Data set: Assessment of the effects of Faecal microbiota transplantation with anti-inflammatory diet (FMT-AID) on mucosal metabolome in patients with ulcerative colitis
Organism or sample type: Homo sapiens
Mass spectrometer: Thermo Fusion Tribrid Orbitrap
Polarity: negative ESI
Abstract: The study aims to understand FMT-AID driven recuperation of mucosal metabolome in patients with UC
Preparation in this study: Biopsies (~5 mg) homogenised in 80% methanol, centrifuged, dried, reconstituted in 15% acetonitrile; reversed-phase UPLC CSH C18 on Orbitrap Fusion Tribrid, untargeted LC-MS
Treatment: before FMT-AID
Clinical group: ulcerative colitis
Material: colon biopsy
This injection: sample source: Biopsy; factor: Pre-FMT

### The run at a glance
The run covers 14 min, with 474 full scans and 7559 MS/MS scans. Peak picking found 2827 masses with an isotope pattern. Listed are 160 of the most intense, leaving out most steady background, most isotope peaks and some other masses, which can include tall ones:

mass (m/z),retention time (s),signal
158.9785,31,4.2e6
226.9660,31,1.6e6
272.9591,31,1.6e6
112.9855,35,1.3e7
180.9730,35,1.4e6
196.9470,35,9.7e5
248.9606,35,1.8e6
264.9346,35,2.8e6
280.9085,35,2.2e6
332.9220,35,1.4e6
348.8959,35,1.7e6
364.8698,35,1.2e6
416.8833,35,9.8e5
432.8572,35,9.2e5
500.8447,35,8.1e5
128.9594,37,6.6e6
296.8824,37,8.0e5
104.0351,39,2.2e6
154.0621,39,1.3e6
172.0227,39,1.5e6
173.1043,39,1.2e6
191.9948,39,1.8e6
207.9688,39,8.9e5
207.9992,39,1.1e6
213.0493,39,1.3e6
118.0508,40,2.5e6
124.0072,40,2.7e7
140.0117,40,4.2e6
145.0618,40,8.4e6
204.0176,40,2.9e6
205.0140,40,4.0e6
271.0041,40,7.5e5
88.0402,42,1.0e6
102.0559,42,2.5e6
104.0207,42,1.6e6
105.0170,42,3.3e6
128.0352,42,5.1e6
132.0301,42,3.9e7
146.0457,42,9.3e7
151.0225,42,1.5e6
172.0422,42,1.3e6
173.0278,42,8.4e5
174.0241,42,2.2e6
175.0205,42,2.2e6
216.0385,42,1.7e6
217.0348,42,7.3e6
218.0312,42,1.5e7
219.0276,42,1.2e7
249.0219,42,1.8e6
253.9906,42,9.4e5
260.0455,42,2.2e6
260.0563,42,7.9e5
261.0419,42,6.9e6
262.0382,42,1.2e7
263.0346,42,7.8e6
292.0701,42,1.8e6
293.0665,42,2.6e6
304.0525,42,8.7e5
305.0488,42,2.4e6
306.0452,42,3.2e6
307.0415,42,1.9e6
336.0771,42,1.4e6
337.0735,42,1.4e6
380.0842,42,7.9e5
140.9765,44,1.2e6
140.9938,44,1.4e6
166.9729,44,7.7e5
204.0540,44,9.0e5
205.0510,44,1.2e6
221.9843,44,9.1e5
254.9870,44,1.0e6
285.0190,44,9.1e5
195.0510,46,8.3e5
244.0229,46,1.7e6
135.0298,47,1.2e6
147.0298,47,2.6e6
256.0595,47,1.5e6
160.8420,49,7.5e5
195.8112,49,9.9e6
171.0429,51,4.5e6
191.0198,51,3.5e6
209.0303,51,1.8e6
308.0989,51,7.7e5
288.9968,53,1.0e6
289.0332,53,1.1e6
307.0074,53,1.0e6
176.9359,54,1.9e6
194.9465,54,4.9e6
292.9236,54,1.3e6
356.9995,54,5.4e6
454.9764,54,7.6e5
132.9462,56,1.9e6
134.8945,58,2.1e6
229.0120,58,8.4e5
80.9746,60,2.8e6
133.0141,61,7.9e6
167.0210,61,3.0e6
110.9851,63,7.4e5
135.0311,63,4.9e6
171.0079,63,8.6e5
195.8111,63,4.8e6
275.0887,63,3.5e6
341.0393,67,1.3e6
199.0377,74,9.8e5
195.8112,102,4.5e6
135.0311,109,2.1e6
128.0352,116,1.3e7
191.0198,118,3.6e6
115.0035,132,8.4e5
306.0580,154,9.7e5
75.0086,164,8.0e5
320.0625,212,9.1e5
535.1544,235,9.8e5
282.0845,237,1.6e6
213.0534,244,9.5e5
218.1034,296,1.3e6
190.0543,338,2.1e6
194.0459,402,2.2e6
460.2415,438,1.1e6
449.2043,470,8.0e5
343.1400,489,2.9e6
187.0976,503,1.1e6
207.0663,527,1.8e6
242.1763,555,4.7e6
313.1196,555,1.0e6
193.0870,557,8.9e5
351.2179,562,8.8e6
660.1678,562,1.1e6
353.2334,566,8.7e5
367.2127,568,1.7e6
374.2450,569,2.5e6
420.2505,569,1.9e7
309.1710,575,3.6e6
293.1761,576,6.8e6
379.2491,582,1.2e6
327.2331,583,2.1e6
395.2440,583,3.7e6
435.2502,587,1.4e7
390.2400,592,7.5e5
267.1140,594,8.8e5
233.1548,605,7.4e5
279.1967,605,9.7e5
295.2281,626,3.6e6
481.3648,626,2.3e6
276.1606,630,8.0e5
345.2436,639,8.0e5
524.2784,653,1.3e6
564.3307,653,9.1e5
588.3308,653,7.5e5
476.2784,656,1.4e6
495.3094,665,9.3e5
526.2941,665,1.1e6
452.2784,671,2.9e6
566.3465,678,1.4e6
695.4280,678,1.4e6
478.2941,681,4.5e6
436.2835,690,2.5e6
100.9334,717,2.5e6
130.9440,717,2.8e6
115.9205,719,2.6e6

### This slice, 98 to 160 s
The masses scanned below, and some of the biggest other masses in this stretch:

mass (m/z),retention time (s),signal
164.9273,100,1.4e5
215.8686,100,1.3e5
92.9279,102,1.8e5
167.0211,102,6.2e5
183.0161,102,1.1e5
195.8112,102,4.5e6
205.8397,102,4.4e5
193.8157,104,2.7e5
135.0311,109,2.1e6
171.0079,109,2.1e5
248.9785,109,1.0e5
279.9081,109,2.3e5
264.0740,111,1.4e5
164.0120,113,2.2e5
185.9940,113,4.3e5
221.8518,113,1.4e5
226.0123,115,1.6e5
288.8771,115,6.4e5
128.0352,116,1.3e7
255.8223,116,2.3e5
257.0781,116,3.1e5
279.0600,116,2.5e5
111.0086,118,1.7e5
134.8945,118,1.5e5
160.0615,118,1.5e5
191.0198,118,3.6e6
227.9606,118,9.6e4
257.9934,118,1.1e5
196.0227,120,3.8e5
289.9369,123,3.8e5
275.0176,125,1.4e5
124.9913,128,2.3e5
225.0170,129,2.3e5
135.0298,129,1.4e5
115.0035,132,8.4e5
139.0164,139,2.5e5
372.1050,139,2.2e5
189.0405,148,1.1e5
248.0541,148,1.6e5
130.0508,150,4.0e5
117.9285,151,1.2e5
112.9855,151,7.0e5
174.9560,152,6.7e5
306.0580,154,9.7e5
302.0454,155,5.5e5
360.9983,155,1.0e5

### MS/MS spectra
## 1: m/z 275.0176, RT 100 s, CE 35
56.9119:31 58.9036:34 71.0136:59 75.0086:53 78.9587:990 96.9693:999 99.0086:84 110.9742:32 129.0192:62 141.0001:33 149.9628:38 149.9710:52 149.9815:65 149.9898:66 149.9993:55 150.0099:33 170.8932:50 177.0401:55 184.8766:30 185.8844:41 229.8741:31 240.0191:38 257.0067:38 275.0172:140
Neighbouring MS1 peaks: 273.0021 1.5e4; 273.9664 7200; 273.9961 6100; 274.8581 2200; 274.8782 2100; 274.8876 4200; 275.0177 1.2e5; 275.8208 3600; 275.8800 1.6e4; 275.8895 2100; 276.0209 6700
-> The ion is C6H12O10P-.
Peak formulas, by exact mass:
- 275.0172: C6H12O10P- precursor
- 177.0401: C6H9O6- (H3PO4 lost)
- 129.0192: C5H5O4-
- 99.0086: C4H3O3-
- 96.9693: H2O4P-
- 78.9587: O3P-
- 75.0086: C2H3O3-
- 71.0136: C3H3O2-

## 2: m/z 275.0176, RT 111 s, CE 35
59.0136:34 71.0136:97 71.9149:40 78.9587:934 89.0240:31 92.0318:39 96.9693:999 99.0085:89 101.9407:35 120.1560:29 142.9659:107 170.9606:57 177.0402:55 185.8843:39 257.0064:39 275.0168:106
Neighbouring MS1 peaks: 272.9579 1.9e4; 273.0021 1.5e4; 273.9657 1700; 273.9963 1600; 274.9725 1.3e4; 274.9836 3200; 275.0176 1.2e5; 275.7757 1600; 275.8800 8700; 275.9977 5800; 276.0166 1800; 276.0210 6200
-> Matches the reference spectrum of 6-phosphogluconic acid. Formula C6H13O10P, ion [M-H]-, structure OC(=O)C(O)C(O)C(O)C(O)COP(=O)(O)O.
Peak formulas, by exact mass:
- 275.0168: C6H12O10P- precursor
- 177.0402: C6H9O6- (piece *CC(O)C(O)C(O)C(O)C(=O)O)
- 99.0085: C4H3O3-
- 96.9693: H2O4P- dihydrogen phosphate
- 89.0240: C3H5O3-
- 78.9587: O3P- metaphosphate
- 71.0136: C3H3O2-
- 59.0136: C2H3O2- acetate or sugar cross-ring ion

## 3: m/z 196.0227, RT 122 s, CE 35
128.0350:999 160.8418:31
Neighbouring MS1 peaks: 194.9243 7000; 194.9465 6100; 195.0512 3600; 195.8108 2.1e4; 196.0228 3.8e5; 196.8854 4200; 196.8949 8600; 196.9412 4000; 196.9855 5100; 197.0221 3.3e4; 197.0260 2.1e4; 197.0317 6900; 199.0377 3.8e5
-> The ion is C6H7NNaO5-. Another ion of the same compound would help confirm this.
Peak formulas, by exact mass:
- 128.0350: C5H6NO3- (CHNaO2 lost)

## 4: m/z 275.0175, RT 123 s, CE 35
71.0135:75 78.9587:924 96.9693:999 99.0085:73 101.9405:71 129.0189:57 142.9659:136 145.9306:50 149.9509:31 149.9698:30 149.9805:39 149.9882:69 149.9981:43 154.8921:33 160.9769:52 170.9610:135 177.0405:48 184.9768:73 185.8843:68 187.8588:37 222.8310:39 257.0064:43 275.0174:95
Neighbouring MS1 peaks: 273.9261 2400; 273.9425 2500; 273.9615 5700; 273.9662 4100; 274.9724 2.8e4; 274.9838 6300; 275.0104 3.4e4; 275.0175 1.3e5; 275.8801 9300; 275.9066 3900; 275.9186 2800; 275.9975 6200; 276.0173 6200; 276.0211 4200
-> C6H12O10P-; most likely C6H13O10P as [M-H]-. No structure assigned.
Peak formulas, by exact mass:
- 275.0174: C6H12O10P- precursor
- 257.0064: C6H10O9P- (H2O lost)
- 177.0405: C6H9O6- (H3PO4 lost)
- 129.0189: C5H5O4-
- 99.0085: C4H3O3-
- 96.9693: H2O4P-
- 78.9587: O3P-
- 71.0135: C3H3O2-

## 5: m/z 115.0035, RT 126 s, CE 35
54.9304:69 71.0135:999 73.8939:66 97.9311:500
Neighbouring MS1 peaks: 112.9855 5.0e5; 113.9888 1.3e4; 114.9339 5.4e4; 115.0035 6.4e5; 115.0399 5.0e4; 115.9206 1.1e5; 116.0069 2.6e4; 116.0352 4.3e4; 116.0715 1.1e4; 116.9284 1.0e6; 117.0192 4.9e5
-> The ion is C4H3O4-. Possibly formed in the source.
Peak formulas, by exact mass:
- 71.0135: C3H3O2- (CO2 lost)

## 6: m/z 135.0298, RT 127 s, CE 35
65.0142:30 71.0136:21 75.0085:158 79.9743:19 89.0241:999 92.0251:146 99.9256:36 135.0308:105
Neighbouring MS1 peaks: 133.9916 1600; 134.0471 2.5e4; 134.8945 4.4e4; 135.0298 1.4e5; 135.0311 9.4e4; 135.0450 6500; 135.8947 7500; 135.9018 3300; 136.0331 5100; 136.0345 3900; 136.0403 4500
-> The ion is C4H7O5-.
Peak formulas, by exact mass:
- 135.0308: C4H7O5- precursor
- 89.0241: C3H5O3- (CH2O2 lost)
- 75.0085: C2H3O3- (C2H4O2 lost)

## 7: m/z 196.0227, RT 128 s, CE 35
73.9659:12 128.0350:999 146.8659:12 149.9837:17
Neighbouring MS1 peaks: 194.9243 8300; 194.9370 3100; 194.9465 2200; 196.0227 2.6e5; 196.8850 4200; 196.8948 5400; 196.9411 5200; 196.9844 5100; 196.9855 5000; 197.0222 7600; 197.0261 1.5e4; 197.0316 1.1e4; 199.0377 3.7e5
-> The ion is C6H7NNaO5-. Another ion of the same compound would help confirm this.
Peak formulas, by exact mass:
- 128.0350: C5H6NO3- (CHNaO2 lost)

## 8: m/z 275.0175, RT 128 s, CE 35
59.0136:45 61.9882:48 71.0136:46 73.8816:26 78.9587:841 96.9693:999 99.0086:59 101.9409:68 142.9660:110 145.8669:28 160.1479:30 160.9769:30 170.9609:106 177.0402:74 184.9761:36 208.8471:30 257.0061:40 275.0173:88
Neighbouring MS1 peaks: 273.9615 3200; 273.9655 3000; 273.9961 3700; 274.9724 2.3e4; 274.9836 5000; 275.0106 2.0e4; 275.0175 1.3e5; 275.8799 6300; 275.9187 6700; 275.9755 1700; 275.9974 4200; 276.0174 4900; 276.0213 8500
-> [M-H]- of C6H13O10P. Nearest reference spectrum 6-phosphogluconic acid, O=C(O)C(O)C(O)C(O)C(O)COP(=O)(O)O; the fit is partial, so an isomer is as likely.
Peak formulas, by exact mass:
- 275.0173: C6H12O10P- precursor
- 257.0061: C6H10O9P- (H2O lost)
- 177.0402: C6H9O6- (H3PO4 lost)
- 99.0086: C4H3O3-
- 96.9693: H2O4P-
- 78.9587: O3P-
- 71.0136: C3H3O2-

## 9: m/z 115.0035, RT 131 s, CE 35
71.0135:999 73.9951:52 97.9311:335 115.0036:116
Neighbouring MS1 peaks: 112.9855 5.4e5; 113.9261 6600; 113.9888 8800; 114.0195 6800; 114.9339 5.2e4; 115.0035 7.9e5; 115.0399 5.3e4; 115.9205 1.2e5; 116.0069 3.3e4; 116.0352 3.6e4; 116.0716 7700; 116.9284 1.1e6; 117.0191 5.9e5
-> The ion is C4H3O4-. Possibly formed in the source.
Peak formulas, by exact mass:
- 115.0036: C4H3O4- precursor
- 71.0135: C3H3O2- (CO2 lost)

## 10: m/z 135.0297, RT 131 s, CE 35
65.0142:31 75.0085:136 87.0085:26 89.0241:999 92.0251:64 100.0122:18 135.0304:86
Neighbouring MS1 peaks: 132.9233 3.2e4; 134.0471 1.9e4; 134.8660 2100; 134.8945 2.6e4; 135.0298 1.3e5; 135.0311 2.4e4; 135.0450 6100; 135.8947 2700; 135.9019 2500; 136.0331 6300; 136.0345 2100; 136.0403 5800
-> The ion is C4H7O5-.
Peak formulas, by exact mass:
- 135.0304: C4H7O5- precursor
- 89.0241: C3H5O3- (CH2O2 lost)
- 75.0085: C2H3O3- (C2H4O2 lost)

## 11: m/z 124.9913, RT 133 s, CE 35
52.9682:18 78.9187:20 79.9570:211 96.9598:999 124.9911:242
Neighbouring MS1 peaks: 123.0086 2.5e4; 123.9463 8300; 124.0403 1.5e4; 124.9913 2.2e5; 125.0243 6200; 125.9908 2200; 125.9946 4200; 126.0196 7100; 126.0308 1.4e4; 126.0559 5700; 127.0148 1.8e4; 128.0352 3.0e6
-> Likely Ethyl sulfate, CCOS(=O)(=O)O (C2H6O4S, [M-H]-).
Peak formulas, by exact mass:
- 124.9911: C2H5O4S- precursor
- 96.9598: HO4S- hydrogen sulfate
Ranked candidates for C2H6O4S [M-H]-:
- Ethyl sulfate, CCOS(=O)(=O)O: 87%
- not listed: 13%

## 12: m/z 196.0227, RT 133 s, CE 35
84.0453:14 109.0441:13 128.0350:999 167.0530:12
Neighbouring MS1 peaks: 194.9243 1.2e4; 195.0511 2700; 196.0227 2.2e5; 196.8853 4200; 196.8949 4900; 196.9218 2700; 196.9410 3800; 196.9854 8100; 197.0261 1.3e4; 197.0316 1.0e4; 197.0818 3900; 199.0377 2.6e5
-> The ion is C6H7NNaO5-. Class: Carboxylic acids and derivatives. Another ion of the same compound would help confirm this.
Peak formulas, by exact mass:
- 128.0350: C5H6NO3- (CHNaO2 lost)

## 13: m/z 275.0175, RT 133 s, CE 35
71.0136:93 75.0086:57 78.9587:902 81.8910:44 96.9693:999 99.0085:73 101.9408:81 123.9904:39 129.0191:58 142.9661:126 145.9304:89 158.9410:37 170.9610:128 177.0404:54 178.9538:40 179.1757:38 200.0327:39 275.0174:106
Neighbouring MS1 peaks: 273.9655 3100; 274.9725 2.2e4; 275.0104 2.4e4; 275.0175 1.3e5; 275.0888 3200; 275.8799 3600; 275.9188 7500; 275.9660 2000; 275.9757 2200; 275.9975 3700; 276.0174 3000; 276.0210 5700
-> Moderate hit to 6-phosphogluconic acid, O=C(O)C(O)C(O)C(O)C(O)COP(=O)(O)O; C6H13O10P as [M-H]-. The formula is firmer than the structure.
Peak formulas, by exact mass:
- 275.0174: C6H12O10P- precursor
- 177.0404: C6H9O6- (H3PO4 lost)
- 129.0191: C5H5O4-
- 99.0085: C4H3O3-
- 96.9693: H2O4P-
- 78.9587: O3P-
- 75.0086: C2H3O3-
- 71.0136: C3H3O2-

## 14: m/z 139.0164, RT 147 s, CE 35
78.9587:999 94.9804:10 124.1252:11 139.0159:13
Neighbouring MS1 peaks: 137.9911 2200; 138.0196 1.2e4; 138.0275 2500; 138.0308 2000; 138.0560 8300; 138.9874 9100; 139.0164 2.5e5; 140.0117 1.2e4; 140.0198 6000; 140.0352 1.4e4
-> C3H8O4P-; most likely C3H9O4P as [M-H]-. No structure assigned.
Peak formulas, by exact mass:
- 139.0159: C3H8O4P- precursor
- 78.9587: O3P- (C3H8O lost)
Ranked candidates for C3H9O4P [M-H]-:
- Isopropyl dihydrogen phosphate, CC(C)OP(=O)(O)O: 37%
- ethyl methyl hydrogen phosphate, CCOP(=O)(O)OC: 4%
- not listed: 59%

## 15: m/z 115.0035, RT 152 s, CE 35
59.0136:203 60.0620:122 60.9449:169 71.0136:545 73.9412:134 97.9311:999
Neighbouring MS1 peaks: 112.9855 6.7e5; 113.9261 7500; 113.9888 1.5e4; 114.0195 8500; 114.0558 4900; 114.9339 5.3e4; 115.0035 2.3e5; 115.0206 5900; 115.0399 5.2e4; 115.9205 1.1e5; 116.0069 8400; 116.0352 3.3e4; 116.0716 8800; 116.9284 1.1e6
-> Likely Fumaric acid, O=C(O)C=CC(=O)O (C4H4O4, [M-H]-).

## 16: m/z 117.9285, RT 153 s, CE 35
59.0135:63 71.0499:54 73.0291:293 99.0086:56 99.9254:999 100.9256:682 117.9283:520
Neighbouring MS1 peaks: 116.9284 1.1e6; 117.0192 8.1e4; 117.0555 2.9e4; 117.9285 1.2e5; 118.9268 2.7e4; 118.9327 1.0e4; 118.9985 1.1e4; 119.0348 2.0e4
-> Reads as inorganic or metal-containing ion.

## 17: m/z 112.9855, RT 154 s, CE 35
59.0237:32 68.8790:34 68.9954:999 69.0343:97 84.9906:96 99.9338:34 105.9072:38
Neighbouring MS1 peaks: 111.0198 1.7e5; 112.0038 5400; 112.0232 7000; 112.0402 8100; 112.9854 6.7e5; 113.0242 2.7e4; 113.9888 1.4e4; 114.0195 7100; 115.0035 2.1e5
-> Likely Trifluoroacetic acid, O=C(O)C(F)(F)F (C2HF3O2, [M-H]-). Class: Carboxylic acids and derivatives.
Peak formulas, by exact mass:
- 84.9906: CF3O- (CO lost)
- 68.9954: CF3- (CO2 lost)
Ranked candidates for C2HF3O2 [M-H]-:
- Trifluoroacetic acid, O=C(O)C(F)(F)F: 81%
- not listed: 19%

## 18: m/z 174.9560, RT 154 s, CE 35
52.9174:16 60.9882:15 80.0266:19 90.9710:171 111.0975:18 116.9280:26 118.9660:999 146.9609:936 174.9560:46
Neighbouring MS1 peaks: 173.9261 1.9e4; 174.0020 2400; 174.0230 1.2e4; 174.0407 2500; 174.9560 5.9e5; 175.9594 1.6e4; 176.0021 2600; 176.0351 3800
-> Reads as calcium adduct ion (CaC3H3O6-).

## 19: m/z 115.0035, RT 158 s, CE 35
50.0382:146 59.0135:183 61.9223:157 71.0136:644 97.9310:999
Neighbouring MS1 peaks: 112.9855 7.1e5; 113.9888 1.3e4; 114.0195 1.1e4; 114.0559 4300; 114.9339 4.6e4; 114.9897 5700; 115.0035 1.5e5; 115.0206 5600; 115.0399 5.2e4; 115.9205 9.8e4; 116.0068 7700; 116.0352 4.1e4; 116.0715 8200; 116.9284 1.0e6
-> Likely Fumaric acid, O=C(O)C=CC(=O)O (C4H4O4, [M-H]-).

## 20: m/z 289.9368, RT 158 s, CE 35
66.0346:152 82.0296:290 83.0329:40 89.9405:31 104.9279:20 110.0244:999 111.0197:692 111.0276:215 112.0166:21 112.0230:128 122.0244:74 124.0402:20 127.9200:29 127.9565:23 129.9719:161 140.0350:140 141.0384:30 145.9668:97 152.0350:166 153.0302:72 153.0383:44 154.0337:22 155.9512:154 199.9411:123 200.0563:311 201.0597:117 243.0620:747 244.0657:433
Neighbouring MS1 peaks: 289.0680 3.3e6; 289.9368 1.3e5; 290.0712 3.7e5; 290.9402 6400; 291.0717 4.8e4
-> Reads as inorganic or metal-containing ion. A better scan would help confirm this. The spectrum may be mixed.

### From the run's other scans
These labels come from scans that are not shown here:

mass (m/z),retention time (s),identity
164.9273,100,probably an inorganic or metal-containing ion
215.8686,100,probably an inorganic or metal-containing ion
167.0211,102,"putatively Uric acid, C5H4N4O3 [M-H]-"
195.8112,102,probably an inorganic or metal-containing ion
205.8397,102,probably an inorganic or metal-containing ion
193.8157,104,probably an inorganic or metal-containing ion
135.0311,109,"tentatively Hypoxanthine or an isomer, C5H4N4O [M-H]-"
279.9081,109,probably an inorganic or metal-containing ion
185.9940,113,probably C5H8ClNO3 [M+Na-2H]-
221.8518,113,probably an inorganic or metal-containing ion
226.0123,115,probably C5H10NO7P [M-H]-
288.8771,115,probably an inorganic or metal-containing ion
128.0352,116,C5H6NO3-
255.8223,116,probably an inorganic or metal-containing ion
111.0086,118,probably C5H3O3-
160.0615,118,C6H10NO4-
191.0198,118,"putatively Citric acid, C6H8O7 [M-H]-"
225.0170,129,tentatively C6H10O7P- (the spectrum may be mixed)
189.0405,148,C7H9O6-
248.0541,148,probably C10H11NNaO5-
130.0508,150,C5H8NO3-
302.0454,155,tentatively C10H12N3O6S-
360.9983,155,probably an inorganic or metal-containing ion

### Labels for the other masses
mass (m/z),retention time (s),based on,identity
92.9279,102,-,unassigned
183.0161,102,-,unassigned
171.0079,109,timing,probably [M+Cl]- of the molecule that gives 135.0311 (tentatively Hypoxanthine or an isomer)
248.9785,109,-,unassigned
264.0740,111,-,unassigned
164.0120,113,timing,probably [M-H]- of the molecule that gives 185.9940 (C5H8ClNO3)
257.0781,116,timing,probably [2M-H]- of the molecule that gives 128.0352 (C5H7NO3)
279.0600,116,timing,probably [2M+Na-2H]- of the molecule that gives 128.0352 (C5H7NO3)
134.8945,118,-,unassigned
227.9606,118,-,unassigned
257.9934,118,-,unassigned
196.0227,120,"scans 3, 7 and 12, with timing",probably [M-H+HCOONa]- of the molecule that gives 128.0352 (C5H7NO3)
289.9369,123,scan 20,probably an inorganic or metal-containing ion
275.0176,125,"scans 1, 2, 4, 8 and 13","putatively 6-phosphogluconic acid, C6H13O10P [M-H]-"
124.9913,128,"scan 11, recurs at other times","likely Ethyl sulfate, C2H6O4S [M-H]- (perhaps background, or a peak's tail)"
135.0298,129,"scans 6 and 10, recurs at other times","C4H7O5- (perhaps background, or a peak's tail)"
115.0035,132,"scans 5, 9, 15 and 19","likely Fumaric acid, C4H4O4 [M-H]-"
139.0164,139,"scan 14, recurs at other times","probably C3H9O4P [M-H]- (perhaps background, or a peak's tail)"
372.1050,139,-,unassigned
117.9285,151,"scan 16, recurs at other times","probably an inorganic or metal-containing ion (perhaps background, or a peak's tail)"
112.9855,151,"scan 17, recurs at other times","likely Trifluoroacetic acid, C2HF3O2 [M-H]-, usually a lab contaminant (perhaps background, or a peak's tail)"
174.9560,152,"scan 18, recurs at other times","probably a calcium adduct ion (perhaps background, or a peak's tail)"
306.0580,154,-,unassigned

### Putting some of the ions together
- At 109 s, 2 masses probably come from one molecule, tentatively Hypoxanthine or an isomer (C5H4N4O): 135.0311 [M-H]- and 171.0079 [M+Cl]-.
- At 113 s, 2 masses probably come from one molecule, C5H8ClNO3: 185.9940 [M+Na-2H]- and 164.0120 [M-H]-.
- At 116 s, 4 masses probably come from one molecule, C5H7NO3: 128.0352 [M-H]-, 196.0227 [M-H+HCOONa]-, 257.0781 [2M-H]- and 279.0600 [2M+Na-2H]-.